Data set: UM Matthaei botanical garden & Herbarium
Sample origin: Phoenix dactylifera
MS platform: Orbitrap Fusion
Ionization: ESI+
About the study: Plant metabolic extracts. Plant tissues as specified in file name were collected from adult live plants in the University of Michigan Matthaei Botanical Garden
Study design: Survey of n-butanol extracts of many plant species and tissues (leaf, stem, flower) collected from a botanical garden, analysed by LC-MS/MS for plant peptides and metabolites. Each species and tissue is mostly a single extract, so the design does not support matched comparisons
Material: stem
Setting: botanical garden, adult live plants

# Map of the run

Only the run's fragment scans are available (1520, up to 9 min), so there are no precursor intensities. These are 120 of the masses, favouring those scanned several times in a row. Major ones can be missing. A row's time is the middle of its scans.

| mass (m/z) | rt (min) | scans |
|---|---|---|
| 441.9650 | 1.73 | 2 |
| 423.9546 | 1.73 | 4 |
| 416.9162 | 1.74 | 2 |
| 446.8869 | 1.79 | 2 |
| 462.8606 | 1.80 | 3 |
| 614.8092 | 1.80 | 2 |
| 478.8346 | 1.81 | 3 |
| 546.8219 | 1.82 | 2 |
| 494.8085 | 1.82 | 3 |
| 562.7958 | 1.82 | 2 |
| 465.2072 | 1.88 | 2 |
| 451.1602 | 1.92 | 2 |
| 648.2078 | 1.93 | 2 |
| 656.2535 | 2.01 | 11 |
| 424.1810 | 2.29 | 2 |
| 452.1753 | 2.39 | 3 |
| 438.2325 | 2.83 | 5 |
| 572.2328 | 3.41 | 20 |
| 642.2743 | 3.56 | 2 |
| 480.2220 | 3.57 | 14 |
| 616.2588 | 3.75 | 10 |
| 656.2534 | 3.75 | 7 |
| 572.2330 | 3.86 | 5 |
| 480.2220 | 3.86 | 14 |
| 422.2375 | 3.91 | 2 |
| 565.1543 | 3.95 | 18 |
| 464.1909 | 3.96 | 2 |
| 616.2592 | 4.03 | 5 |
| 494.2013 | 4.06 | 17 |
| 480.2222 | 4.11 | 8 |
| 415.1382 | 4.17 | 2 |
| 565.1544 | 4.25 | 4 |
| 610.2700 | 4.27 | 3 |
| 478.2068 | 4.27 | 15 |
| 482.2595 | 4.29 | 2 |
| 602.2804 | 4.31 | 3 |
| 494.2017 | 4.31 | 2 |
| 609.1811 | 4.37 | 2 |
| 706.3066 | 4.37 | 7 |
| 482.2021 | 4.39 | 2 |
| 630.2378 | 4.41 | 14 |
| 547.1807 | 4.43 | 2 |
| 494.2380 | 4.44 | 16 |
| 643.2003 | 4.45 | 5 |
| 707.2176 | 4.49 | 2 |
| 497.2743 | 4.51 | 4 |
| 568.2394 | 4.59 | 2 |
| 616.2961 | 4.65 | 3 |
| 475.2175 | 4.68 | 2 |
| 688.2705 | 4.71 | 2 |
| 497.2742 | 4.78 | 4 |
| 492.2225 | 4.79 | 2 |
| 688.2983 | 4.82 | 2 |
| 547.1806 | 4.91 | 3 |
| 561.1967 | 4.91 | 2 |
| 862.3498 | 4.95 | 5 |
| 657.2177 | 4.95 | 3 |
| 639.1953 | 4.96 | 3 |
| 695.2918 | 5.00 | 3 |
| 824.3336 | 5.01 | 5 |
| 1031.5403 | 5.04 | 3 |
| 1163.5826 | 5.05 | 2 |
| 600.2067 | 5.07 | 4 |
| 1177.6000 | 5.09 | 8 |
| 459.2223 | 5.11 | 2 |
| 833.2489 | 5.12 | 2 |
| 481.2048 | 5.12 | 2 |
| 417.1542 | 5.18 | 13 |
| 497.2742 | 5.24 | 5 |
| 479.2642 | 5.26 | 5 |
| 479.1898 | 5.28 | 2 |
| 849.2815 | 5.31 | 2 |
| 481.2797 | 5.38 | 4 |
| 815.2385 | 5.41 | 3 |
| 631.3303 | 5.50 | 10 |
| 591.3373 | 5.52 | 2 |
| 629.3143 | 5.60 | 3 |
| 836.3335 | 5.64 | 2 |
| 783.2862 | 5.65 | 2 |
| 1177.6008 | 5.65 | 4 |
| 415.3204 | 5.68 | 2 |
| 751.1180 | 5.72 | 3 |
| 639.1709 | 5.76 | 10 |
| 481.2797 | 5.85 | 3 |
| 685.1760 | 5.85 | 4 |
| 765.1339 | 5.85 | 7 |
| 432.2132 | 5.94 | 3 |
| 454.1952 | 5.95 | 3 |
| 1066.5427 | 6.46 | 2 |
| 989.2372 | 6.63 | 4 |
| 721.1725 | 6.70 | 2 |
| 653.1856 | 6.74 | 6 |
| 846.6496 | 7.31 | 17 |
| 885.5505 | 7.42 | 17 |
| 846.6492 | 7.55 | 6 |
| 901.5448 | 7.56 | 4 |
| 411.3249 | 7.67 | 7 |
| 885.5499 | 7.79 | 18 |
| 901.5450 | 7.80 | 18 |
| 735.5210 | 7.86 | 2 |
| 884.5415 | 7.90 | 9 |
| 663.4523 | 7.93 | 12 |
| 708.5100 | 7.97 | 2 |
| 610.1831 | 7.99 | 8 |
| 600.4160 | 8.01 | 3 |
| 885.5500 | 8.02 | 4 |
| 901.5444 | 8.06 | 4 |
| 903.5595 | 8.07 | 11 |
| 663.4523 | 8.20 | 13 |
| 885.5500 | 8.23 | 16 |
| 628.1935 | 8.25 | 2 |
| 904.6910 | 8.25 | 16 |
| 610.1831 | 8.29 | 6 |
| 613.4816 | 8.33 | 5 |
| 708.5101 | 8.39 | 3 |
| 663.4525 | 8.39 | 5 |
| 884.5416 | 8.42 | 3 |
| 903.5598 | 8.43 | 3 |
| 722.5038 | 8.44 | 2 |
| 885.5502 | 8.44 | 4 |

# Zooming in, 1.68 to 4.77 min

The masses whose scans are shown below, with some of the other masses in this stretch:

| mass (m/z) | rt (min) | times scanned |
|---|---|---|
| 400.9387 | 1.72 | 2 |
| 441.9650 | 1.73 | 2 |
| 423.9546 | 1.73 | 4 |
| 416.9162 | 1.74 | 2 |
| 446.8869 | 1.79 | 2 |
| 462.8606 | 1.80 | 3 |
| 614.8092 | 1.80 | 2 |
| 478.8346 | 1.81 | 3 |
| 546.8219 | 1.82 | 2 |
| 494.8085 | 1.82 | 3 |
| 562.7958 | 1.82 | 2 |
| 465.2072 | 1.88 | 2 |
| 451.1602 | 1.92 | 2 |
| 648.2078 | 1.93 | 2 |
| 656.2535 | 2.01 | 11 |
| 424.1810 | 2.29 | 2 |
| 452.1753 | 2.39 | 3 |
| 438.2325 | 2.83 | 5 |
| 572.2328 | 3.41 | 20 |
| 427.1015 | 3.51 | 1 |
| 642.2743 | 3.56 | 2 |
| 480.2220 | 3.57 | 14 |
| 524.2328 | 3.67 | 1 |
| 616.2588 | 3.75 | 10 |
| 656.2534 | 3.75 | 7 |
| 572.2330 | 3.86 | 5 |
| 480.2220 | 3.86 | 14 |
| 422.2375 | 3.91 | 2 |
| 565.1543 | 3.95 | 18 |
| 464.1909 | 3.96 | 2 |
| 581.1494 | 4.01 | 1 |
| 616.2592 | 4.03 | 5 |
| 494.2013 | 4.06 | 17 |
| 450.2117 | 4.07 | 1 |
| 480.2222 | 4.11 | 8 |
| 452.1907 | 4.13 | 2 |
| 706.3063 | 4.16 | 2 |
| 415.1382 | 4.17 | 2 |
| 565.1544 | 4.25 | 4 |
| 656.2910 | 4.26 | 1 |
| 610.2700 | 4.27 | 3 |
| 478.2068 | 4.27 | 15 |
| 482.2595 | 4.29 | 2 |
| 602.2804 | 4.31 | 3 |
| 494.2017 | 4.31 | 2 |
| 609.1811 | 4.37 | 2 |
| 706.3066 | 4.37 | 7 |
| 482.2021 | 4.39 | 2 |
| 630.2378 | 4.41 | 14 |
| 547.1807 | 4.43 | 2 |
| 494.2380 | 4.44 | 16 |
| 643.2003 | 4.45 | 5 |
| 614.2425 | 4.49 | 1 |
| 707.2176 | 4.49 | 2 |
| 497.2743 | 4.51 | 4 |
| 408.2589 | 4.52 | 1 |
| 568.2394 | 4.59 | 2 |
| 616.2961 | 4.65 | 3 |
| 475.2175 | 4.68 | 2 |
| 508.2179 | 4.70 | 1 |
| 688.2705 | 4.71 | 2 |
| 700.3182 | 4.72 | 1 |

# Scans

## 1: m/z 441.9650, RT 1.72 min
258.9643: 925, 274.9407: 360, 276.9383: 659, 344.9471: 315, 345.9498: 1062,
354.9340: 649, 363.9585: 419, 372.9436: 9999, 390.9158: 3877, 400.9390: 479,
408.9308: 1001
Likely inorganic or metal-containing ion.

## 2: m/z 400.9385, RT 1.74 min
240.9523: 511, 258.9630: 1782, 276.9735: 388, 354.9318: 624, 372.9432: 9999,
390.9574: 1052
Likely inorganic or metal-containing ion.

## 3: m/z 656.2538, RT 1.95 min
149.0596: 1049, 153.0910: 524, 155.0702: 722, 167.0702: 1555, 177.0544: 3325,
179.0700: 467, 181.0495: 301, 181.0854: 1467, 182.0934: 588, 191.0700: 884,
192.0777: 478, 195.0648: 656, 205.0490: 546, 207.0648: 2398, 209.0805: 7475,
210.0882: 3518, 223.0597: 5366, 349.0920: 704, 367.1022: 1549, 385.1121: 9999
Likely formula C30H38O15 ([M+NH4]+, ion C30H42NO15+).
Assigned peaks: 149.0596 C9H9O2+; 153.0910 C9H13O2+; 155.0702 C8H11O3+; 167.0702 C9H11O3+; 177.0544 C10H9O3+; 179.0700 C10H11O3+; 181.0854 C10H13O3+; 191.0700 C11H11O3+; 195.0648 C10H11O4+; 205.0490 C11H9O4+; 207.0648 C11H11O4+; 209.0805 C11H13O4+; 210.0882 C11H14O4+•; 223.0597 C11H11O5+; 349.0920 C17H17O8+; 367.1022 C17H19O9+; 385.1121 C17H21O10+

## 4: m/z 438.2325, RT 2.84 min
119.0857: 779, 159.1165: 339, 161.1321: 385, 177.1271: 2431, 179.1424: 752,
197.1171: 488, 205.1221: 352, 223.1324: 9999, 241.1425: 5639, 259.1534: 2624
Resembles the [M+NH4]+ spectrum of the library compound (CC1=C(COC2OC(CO)C(O)C(O)C2O)C(C(CO)C(=O)O)CC1, m/z 380.1915); the precursor differs by +C3H6O. 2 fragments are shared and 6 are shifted. That gives C19H32O10 ([M+NH4]+). Treat the relationship as a lead only.
Assigned peaks: 119.0857 C9H11+; 177.1271 C12H17O+; 179.1424 C12H19O+; 205.1221 C13H17O2+; 223.1324 C13H19O3+; 241.1425 C13H21O4+

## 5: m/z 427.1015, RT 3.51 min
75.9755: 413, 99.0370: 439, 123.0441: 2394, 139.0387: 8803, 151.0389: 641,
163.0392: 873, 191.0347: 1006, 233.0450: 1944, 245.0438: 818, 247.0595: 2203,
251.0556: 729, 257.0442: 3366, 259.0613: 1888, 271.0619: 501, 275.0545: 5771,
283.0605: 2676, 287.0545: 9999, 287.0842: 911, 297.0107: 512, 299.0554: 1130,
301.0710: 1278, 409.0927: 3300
The ion is C22H19O9+.
Assigned peaks: 123.0441 C7H7O2+; 139.0387 C7H7O3+; 151.0389 C8H7O3+; 163.0392 C9H7O3+; 191.0347 C10H7O4+; 233.0450 C12H9O5+; 245.0438 C13H9O5+; 247.0595 C13H11O5+; 251.0556 C12H11O6+; 257.0442 C14H9O5+; 259.0613 C14H11O5+; 275.0545 C14H11O6+; 283.0605 C16H11O5+; 287.0545 C15H11O6+; 299.0554 C16H11O6+; 301.0710 C16H13O6+; 409.0927 C22H17O8+ loss of H2O

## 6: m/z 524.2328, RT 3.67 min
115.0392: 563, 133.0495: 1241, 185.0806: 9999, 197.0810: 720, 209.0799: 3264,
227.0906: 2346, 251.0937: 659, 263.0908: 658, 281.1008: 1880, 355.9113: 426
Likely formula C22H34O13 ([M+NH4]+, ion C22H38NO13+).
Assigned peaks: 115.0392 C5H7O3+; 133.0495 C5H9O4+; 185.0806 C9H13O4+; 197.0810 C10H13O4+; 227.0906 C11H15O5+; 263.0908 C14H15O5+; 281.1008 C14H17O6+

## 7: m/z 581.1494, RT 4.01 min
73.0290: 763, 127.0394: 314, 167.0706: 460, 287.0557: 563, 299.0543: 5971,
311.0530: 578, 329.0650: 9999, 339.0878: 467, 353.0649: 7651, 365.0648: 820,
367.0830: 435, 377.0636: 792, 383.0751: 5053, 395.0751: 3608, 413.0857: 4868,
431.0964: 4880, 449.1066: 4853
The ion is C26H29O15+.
Assigned peaks: 73.0290 C3H5O2+; 167.0706 C9H11O3+; 287.0557 C15H11O6+; 299.0543 C16H11O6+; 329.0650 C17H13O7+; 339.0878 C19H15O6+; 353.0649 C19H13O7+; 367.0830 C20H15O7+; 383.0751 C20H15O8+; 413.0857 C21H17O9+; 431.0964 C21H19O10+; 449.1066 C21H21O11+

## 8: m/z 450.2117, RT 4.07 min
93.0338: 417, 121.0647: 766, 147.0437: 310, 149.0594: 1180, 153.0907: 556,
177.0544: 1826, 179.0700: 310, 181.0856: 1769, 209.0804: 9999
Likely formula C23H28O8 ([M+NH4]+, ion C23H32NO8+).
Assigned peaks: 93.0338 C6H5O+; 121.0647 C8H9O+; 149.0594 C9H9O2+; 153.0907 C9H13O2+; 177.0544 C10H9O3+; 181.0856 C10H13O3+; 209.0804 C11H13O4+

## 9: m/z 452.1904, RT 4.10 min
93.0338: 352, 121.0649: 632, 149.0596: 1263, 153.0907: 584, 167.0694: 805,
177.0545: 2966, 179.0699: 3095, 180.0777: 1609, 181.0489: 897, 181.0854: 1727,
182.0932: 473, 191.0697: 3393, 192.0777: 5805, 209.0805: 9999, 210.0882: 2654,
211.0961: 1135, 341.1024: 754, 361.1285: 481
Likely formula C22H26O9 ([M+NH4]+, ion C22H30NO9+).
Assigned peaks: 121.0649 C8H9O+; 149.0596 C9H9O2+; 153.0907 C9H13O2+; 177.0545 C10H9O3+; 179.0699 C10H11O3+; 180.0777 C10H12O3+•; 181.0489 C9H9O4+; 181.0854 C10H13O3+; 191.0697 C11H11O3+; 192.0777 C11H12O3+•; 209.0805 C11H13O4+; 210.0882 C11H14O4+•; 211.0961 C11H15O4+; 341.1024 C19H17O6+; 361.1285 C19H21O7+ loss of C3H9NO2

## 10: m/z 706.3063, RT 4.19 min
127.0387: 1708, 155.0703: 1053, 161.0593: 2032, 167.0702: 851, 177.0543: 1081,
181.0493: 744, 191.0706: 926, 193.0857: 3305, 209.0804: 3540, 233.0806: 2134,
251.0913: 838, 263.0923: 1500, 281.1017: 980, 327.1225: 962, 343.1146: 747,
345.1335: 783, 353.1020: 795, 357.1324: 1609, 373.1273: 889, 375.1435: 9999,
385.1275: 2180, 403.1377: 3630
Likely formula C35H44O14 ([M+NH4]+, ion C35H48NO14+).
Assigned peaks: 127.0387 C6H7O3+; 155.0703 C8H11O3+; 161.0593 C10H9O2+; 167.0702 C9H11O3+; 177.0543 C10H9O3+; 181.0493 C9H9O4+; 191.0706 C11H11O3+; 193.0857 C11H13O3+; 209.0804 C11H13O4+; 233.0806 C13H13O4+; 251.0913 C13H15O5+; 263.0923 C14H15O5+; 281.1017 C14H17O6+; 327.1225 C19H19O5+; 345.1335 C19H21O6+; 353.1020 C20H17O6+; 357.1324 C20H21O6+; 373.1273 C20H21O7+; 375.1435 C20H23O7+; 385.1275 C21H21O7+; 403.1377 C21H23O8+

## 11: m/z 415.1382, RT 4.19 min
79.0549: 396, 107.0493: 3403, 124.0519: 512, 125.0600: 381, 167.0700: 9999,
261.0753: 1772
Ion formula probably C22H23O8+. This ion alone may not settle the call.
Assigned peaks: 107.0493 C7H7O+; 167.0700 C9H11O3+; 261.0753 C14H13O5+

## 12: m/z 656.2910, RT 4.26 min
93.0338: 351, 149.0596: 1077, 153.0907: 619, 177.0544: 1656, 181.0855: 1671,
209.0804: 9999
The ion is C31H46NO14+.
Assigned peaks: 149.0596 C9H9O2+; 153.0907 C9H13O2+; 177.0544 C10H9O3+; 181.0855 C10H13O3+; 209.0804 C11H13O4+

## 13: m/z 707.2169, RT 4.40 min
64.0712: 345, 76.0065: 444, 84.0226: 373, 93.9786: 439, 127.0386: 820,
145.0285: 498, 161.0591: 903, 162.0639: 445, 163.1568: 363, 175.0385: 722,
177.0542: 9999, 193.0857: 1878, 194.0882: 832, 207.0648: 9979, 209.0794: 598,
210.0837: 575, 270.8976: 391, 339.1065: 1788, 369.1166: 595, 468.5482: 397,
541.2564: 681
The ion is C33H39O17+.
Assigned peaks: 127.0386 C6H7O3+; 145.0285 C9H5O2+; 161.0591 C10H9O2+; 175.0385 C10H7O3+; 177.0542 C10H9O3+; 193.0857 C11H13O3+; 207.0648 C11H11O4+; 339.1065 C16H19O8+; 369.1166 C17H21O9+
Structure candidates for C33H40O18 [M+H-H2O]+, most likely first: 2-Feruloyl-1-sinapoylgentiobiose, COc1cc(C=CC(=O)OC2C(OC(=O)C=Cc3cc(OC)c(O)c(OC)c3)OC(COC3OC(CO)C(O)C(O)C3O)C(O)C2O)ccc1O: 0.08; COc1cc(C=CC(=O)OC2C(O)C(CO)OC(OC3(CO)OC(COC(=O)C=Cc4cc(OC)c(O)c(OC)c4)C(O)C3O)C2O)ccc1O: 0.06; COc1cc(C=CC(=O)OCC2OC(CO)(OC3OC(CO)C(O)C(OC(=O)C=Cc4cc(OC)c(O)c(OC)c4)C3O)C(O)C2O)ccc1O: 0.05; Arillanin A, COc1cc(C=CC(=O)OC2C(O)C(CO)OC2(CO)OC2OC(COC(=O)C=Cc3cc(OC)c(O)c(OC)c3)C(O)C(O)C2O)ccc1O: 0.03; other: 0.78

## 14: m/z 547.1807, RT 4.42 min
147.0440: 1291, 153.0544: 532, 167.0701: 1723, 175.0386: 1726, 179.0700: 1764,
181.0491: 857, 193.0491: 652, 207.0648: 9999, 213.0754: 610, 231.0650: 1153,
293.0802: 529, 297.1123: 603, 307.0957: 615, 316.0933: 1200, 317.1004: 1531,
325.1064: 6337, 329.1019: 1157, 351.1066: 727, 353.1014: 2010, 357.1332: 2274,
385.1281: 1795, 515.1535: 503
The ion is C27H31O12+.
Assigned peaks: 147.0440 C9H7O2+; 153.0544 C8H9O3+; 167.0701 C9H11O3+; 175.0386 C10H7O3+; 179.0700 C10H11O3+; 181.0491 C9H9O4+; 193.0491 C10H9O4+; 207.0648 C11H11O4+; 213.0754 C10H13O5+; 231.0650 C13H11O4+; 293.0802 C18H13O4+; 297.1123 C18H17O4+; 307.0957 C19H15O4+; 316.0933 C17H16O6+•; 325.1064 C19H17O5+; 329.1019 C18H17O6+; 351.1066 C17H19O8+; 353.1014 C20H17O6+; 357.1332 C20H21O6+; 385.1281 C21H21O7+; 515.1535 C26H27O11+ loss of CH4O

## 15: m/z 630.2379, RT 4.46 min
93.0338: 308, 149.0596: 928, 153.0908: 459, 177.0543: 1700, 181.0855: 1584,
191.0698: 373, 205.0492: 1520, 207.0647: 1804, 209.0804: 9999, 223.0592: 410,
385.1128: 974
Likely formula C28H36O15 ([M+NH4]+, ion C28H40NO15+).
Assigned peaks: 149.0596 C9H9O2+; 153.0908 C9H13O2+; 177.0543 C10H9O3+; 181.0855 C10H13O3+; 205.0492 C11H9O4+; 207.0647 C11H11O4+; 209.0804 C11H13O4+; 223.0592 C11H11O5+; 385.1128 C17H21O10+

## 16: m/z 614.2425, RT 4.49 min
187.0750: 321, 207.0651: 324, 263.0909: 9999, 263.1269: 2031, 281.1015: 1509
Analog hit: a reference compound | COc1cc(C2c3cc(OC)c(OC4OC(CO)C(O)C(O)C4O)c(OC)c3CC(CO)C2CO)cc(OC)c1O | [M+NH4]+ | delta +13.9793 | +O -H2. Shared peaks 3, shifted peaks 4. Ion C28H40NO14+, neutral C28H36O14. Treat the relationship as a lead only.
Assigned peaks: 187.0750 C12H11O2+; 207.0651 C11H11O4+; 263.0909 C14H15O5+; 281.1015 C14H17O6+

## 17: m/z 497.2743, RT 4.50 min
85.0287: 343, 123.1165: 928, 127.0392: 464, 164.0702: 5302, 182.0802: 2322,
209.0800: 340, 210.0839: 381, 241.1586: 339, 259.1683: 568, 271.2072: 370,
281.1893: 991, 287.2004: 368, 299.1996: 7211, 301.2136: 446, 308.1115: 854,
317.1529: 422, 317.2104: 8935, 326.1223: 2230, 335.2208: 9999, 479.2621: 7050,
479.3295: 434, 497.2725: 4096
Ion formula probably C26H41O9+.
Assigned peaks: 123.1165 C9H15+; 127.0392 C6H7O3+; 259.1683 C17H23O2+; 299.1996 C20H27O2+; 317.2104 C20H29O3+; 335.2208 C20H31O4+; 479.2621 C26H39O8+ loss of H2O; 497.2725 C26H41O9+ precursor

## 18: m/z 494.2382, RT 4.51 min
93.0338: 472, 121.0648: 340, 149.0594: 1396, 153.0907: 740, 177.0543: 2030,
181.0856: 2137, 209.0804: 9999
Likely formula C25H32O9 ([M+NH4]+, ion C25H36NO9+).
Assigned peaks: 93.0338 C6H5O+; 149.0594 C9H9O2+; 153.0907 C9H13O2+; 177.0543 C10H9O3+; 181.0856 C10H13O3+; 209.0804 C11H13O4+
Structure candidates for C25H32O9 [M+NH4]+, most likely first: COc1cc(C(OC(C)=O)C(C)Oc2c(OC)cc(C=CCO)cc2OC)cc(OC)c1OC: 0.12; other: 0.88

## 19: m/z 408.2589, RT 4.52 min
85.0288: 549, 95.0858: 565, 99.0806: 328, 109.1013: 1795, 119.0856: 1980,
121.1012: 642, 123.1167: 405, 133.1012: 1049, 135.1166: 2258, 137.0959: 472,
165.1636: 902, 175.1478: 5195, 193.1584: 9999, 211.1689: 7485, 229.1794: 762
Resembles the [M+NH4]+ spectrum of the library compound (CC(=O)CCC1=C(C)C(OC2OC(CO)C(O)C(O)C2O)C(O)CC1(C)C, m/z 406.2435); the precursor differs by +H2. 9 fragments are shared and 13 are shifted. That gives C19H34O8 ([M+NH4]+). The link is tentative.
Assigned peaks: 85.0288 C4H5O2+; 95.0858 C7H11+; 99.0806 C6H11O+; 109.1013 C8H13+; 119.0856 C9H11+; 121.1012 C9H13+; 123.1167 C9H15+; 133.1012 C10H13+; 135.1166 C10H15+; 137.0959 C9H13O+; 165.1636 C12H21+; 175.1478 C13H19+; 193.1584 C13H21O+; 211.1689 C13H23O2+; 229.1794 C13H25O3+

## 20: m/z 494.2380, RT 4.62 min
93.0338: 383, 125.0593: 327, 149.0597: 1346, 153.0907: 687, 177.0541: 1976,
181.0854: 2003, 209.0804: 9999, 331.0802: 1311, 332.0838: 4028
Likely formula C25H32O9 ([M+NH4]+, ion C25H36NO9+). A better scan would help confirm this.
Assigned peaks: 149.0597 C9H9O2+; 153.0907 C9H13O2+; 177.0541 C10H9O3+; 181.0854 C10H13O3+; 209.0804 C11H13O4+
Structure candidates for C25H32O9 [M+NH4]+, most likely first: COc1cc(C(OC(C)=O)C(C)Oc2c(OC)cc(C=CCO)cc2OC)cc(OC)c1OC: 0.11; other: 0.89

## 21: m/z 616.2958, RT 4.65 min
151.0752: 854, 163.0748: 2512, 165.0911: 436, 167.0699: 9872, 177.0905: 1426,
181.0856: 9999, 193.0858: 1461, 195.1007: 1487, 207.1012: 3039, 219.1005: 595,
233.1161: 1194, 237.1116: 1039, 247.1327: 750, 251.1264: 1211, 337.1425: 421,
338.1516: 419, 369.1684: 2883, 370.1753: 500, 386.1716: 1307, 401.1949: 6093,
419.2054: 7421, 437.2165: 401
Likely formula C29H42O13 ([M+NH4]+, ion C29H46NO13+).
Assigned peaks: 151.0752 C9H11O2+; 163.0748 C10H11O2+; 165.0911 C10H13O2+; 167.0699 C9H11O3+; 177.0905 C11H13O2+; 181.0856 C10H13O3+; 193.0858 C11H13O3+; 207.1012 C12H15O3+; 237.1116 C13H17O4+; 247.1327 C15H19O3+; 337.1425 C21H21O4+; 419.2054 C23H31O7+; 437.2165 C23H33O8+

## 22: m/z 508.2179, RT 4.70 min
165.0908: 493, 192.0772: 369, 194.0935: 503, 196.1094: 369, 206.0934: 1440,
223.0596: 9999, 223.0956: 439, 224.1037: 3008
Likely formula C25H30O10 ([M+NH4]+, ion C25H34NO10+).
Assigned peaks: 165.0908 C10H13O2+; 206.0934 C12H14O3+•; 223.0596 C11H11O5+; 223.0956 C12H15O4+; 224.1037 C12H16O4+•

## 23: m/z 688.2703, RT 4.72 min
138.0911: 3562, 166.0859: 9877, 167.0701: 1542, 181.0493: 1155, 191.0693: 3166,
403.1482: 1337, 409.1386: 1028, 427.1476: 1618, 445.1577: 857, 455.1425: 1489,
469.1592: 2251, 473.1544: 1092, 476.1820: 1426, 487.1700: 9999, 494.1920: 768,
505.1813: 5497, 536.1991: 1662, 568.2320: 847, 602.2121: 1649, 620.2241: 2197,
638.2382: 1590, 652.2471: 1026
Ion formula probably C33H42N3O13+. A better scan would help confirm this.
Assigned peaks: 138.0911 C8H12NO+; 166.0859 C9H12NO2+; 167.0701 C9H11O3+; 181.0493 C9H9O4+; 191.0693 C9H9N3O2+•; 403.1482 C17H25NO10+•; 409.1386 C22H21N2O6+; 427.1476 C19H25NO10+•; 455.1425 C20H25NO11+•; 469.1592 C24H25N2O8+; 473.1544 C23H25N2O9+; 476.1820 C26H26N3O6+; 487.1700 C24H27N2O9+; 494.1920 C26H28N3O7+; 505.1813 C24H29N2O10+; 536.1991 C25H32N2O11+•; 568.2320 C29H34N3O9+; 602.2121 C32H32N3O9+; 620.2241 C32H34N3O10+; 638.2382 C32H36N3O11+

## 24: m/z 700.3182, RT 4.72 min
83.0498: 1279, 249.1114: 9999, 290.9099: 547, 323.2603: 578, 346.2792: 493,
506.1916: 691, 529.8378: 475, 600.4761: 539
Likely formula C33H46O15 ([M+NH4]+, ion C33H50NO15+). A better scan would help confirm this.
Assigned peaks: 83.0498 C5H7O+; 249.1114 C14H17O4+

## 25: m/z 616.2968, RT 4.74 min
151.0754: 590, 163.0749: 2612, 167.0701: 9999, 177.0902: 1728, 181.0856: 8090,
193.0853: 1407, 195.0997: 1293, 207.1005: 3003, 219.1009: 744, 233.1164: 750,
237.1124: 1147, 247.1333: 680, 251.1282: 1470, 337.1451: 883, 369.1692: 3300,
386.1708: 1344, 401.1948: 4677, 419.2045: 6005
Likely formula C29H42O13 ([M+NH4]+, ion C29H46NO13+).
Assigned peaks: 151.0754 C9H11O2+; 163.0749 C10H11O2+; 167.0701 C9H11O3+; 181.0856 C10H13O3+; 193.0853 C11H13O3+; 219.1009 C13H15O3+; 233.1164 C14H17O3+; 237.1124 C13H17O4+; 247.1333 C15H19O3+; 251.1282 C14H19O4+; 337.1451 C21H21O4+

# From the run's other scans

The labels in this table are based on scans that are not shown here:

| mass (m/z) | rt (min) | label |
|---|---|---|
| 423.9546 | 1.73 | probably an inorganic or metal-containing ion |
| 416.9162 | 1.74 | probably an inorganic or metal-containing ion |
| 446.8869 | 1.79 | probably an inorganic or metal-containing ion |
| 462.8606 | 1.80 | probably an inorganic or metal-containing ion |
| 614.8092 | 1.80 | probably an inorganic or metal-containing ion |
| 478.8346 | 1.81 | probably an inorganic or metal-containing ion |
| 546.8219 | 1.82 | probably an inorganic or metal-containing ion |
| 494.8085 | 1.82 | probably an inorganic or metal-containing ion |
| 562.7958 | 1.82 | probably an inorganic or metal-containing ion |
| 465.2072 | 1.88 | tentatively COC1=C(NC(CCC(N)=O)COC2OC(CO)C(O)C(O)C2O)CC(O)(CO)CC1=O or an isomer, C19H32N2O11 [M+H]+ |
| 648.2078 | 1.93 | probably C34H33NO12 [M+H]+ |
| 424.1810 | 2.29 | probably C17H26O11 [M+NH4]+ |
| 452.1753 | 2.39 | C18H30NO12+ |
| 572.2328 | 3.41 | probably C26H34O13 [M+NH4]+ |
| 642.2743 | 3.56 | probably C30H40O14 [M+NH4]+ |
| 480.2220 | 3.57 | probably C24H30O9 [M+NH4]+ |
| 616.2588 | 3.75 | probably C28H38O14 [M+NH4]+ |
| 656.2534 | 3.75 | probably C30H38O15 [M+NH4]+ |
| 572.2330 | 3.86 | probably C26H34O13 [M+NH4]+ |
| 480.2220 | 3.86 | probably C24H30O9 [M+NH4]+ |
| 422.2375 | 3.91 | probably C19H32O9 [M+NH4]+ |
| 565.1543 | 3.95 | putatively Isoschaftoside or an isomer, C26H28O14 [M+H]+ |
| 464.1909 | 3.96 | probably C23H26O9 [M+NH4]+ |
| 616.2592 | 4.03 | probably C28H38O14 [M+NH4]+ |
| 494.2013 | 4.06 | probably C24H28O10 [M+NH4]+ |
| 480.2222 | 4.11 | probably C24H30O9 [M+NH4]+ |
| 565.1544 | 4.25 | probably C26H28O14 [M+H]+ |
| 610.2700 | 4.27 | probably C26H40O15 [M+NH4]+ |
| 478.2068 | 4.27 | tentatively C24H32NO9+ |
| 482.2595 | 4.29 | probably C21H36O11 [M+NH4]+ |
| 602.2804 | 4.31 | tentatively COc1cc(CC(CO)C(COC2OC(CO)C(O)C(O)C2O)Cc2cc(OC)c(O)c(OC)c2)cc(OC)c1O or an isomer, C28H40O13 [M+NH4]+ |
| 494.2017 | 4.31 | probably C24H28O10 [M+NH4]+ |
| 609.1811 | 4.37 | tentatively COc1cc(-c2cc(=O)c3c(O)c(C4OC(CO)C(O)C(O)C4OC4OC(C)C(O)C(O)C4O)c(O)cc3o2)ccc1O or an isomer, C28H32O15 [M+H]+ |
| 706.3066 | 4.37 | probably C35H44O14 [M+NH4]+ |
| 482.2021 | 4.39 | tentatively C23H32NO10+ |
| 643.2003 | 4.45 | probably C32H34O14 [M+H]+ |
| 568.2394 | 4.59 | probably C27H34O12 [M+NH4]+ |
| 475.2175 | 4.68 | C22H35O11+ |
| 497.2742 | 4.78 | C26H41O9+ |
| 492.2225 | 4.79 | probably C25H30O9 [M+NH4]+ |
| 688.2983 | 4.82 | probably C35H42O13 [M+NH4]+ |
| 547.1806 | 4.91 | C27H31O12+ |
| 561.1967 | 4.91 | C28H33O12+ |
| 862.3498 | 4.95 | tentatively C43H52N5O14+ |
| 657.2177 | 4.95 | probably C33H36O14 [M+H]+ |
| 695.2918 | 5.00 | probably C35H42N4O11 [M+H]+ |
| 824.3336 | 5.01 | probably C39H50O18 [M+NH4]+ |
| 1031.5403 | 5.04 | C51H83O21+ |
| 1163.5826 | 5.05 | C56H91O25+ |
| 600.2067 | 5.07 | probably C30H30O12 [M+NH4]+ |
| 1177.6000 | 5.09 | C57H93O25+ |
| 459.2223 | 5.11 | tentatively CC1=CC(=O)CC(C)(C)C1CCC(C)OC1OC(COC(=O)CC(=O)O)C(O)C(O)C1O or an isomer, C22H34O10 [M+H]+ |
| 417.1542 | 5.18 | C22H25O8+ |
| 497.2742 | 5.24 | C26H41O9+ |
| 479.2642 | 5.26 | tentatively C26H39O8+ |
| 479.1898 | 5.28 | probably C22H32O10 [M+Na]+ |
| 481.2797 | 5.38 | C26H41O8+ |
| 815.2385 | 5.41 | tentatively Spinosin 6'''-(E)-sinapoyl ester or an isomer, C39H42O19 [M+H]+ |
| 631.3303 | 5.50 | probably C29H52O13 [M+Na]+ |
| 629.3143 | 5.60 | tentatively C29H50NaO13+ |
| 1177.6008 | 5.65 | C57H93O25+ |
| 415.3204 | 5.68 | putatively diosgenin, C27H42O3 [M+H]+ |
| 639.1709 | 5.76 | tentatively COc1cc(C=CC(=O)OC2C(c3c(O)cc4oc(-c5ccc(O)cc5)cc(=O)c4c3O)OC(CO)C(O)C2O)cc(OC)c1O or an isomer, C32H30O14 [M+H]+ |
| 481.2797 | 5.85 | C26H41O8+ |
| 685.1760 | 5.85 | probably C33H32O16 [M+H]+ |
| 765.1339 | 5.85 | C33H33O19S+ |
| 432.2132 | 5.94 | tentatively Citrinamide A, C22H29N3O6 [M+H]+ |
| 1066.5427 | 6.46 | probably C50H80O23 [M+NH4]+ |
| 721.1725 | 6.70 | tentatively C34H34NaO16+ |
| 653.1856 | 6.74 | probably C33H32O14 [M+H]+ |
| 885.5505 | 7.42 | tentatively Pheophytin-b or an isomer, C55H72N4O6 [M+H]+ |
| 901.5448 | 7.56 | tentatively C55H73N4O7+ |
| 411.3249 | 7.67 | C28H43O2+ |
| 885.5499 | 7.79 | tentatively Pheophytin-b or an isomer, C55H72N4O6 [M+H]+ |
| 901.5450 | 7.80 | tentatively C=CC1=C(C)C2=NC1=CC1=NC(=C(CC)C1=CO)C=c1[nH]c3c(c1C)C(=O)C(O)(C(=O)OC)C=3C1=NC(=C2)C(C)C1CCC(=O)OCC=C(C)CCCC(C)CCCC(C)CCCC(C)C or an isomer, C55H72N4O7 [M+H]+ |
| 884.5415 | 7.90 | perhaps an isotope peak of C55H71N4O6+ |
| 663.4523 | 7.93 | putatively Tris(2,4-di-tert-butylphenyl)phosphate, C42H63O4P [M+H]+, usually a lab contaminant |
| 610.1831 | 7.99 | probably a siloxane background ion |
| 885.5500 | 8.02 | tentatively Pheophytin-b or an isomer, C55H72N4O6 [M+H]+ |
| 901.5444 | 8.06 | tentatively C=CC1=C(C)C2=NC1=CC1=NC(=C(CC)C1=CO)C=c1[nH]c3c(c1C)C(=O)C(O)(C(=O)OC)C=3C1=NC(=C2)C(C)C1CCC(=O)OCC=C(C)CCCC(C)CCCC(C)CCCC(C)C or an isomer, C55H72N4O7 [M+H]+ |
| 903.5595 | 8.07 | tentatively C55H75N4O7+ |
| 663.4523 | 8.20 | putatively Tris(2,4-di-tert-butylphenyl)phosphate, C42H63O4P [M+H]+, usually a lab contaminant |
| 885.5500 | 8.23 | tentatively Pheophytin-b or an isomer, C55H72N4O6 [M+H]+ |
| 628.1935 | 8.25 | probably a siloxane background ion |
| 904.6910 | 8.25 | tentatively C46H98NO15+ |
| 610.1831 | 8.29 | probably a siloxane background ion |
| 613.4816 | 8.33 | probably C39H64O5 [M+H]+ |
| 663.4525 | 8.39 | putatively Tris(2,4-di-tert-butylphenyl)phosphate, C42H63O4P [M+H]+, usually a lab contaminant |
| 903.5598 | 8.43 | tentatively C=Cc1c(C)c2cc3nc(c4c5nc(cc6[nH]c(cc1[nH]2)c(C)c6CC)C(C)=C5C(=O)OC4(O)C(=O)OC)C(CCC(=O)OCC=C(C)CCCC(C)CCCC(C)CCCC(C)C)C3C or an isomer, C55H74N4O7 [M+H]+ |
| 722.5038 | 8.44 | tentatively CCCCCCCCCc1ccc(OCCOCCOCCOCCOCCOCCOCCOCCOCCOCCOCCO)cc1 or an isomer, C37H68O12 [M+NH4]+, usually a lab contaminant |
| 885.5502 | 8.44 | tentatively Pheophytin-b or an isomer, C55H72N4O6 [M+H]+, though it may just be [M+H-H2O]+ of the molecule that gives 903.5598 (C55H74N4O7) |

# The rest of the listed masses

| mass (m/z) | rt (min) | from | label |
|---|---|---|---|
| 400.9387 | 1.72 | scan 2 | probably an inorganic or metal-containing ion |
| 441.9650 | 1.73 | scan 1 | probably an inorganic or metal-containing ion |
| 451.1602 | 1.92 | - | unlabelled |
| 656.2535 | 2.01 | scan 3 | probably C30H38O15 [M+NH4]+ |
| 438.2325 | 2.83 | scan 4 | probably C19H32O10 [M+NH4]+ |
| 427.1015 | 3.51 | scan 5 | C22H19O9+ |
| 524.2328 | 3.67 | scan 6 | probably C22H34O13 [M+NH4]+ |
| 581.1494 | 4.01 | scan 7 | C26H29O15+ |
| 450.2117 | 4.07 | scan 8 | probably C23H28O8 [M+NH4]+ |
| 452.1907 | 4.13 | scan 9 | probably C22H26O9 [M+NH4]+ |
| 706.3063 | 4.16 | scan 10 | probably C35H44O14 [M+NH4]+ |
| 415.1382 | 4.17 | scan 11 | tentatively C22H23O8+ |
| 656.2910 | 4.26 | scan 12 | C31H46NO14+ |
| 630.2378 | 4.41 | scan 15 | probably C28H36O15 [M+NH4]+ |
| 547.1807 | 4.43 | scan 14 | C27H31O12+ |
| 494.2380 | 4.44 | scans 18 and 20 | probably C25H32O9 [M+NH4]+ |
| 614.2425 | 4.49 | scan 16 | probably C28H36O14 [M+NH4]+ |
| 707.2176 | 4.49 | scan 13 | C33H39O17+ |
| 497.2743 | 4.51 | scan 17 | tentatively C26H41O9+ |
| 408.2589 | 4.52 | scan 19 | probably C19H34O8 [M+NH4]+ |
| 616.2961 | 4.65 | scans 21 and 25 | probably C29H42O13 [M+NH4]+ |
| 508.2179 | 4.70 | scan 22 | probably C25H30O10 [M+NH4]+ |
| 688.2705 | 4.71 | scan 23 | tentatively C33H42N3O13+ |
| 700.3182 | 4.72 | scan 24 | probably C33H46O15 [M+NH4]+ |
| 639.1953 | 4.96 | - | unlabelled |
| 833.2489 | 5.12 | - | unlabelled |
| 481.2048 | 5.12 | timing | probably [M+Na]+ of the molecule that gives 459.2223 (C22H34O10) |
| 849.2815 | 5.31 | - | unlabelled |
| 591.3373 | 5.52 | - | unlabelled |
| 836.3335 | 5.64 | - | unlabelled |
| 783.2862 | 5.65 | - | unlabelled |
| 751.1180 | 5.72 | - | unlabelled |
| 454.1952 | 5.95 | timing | probably [M+Na]+ of the molecule that gives 432.2132 (tentatively Citrinamide A) |
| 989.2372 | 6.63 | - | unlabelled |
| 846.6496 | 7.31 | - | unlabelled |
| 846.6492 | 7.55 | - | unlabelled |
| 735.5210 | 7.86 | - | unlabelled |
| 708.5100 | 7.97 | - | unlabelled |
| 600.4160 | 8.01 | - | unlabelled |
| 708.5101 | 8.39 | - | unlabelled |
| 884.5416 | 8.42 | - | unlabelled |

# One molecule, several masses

- At 5.11 min, 2 masses probably come from one molecule, tentatively CC1=CC(=O)CC(C)(C)C1CCC(C)OC1OC(COC(=O)CC(=O)O)C(O)C(O)C1O or an isomer (C22H34O10): 459.2223 [M+H]+ and 481.2048 [M+Na]+.
- At 5.94 min, 2 masses probably come from one molecule, tentatively Citrinamide A (C22H29N3O6): 432.2132 [M+H]+ and 454.1952 [M+Na]+.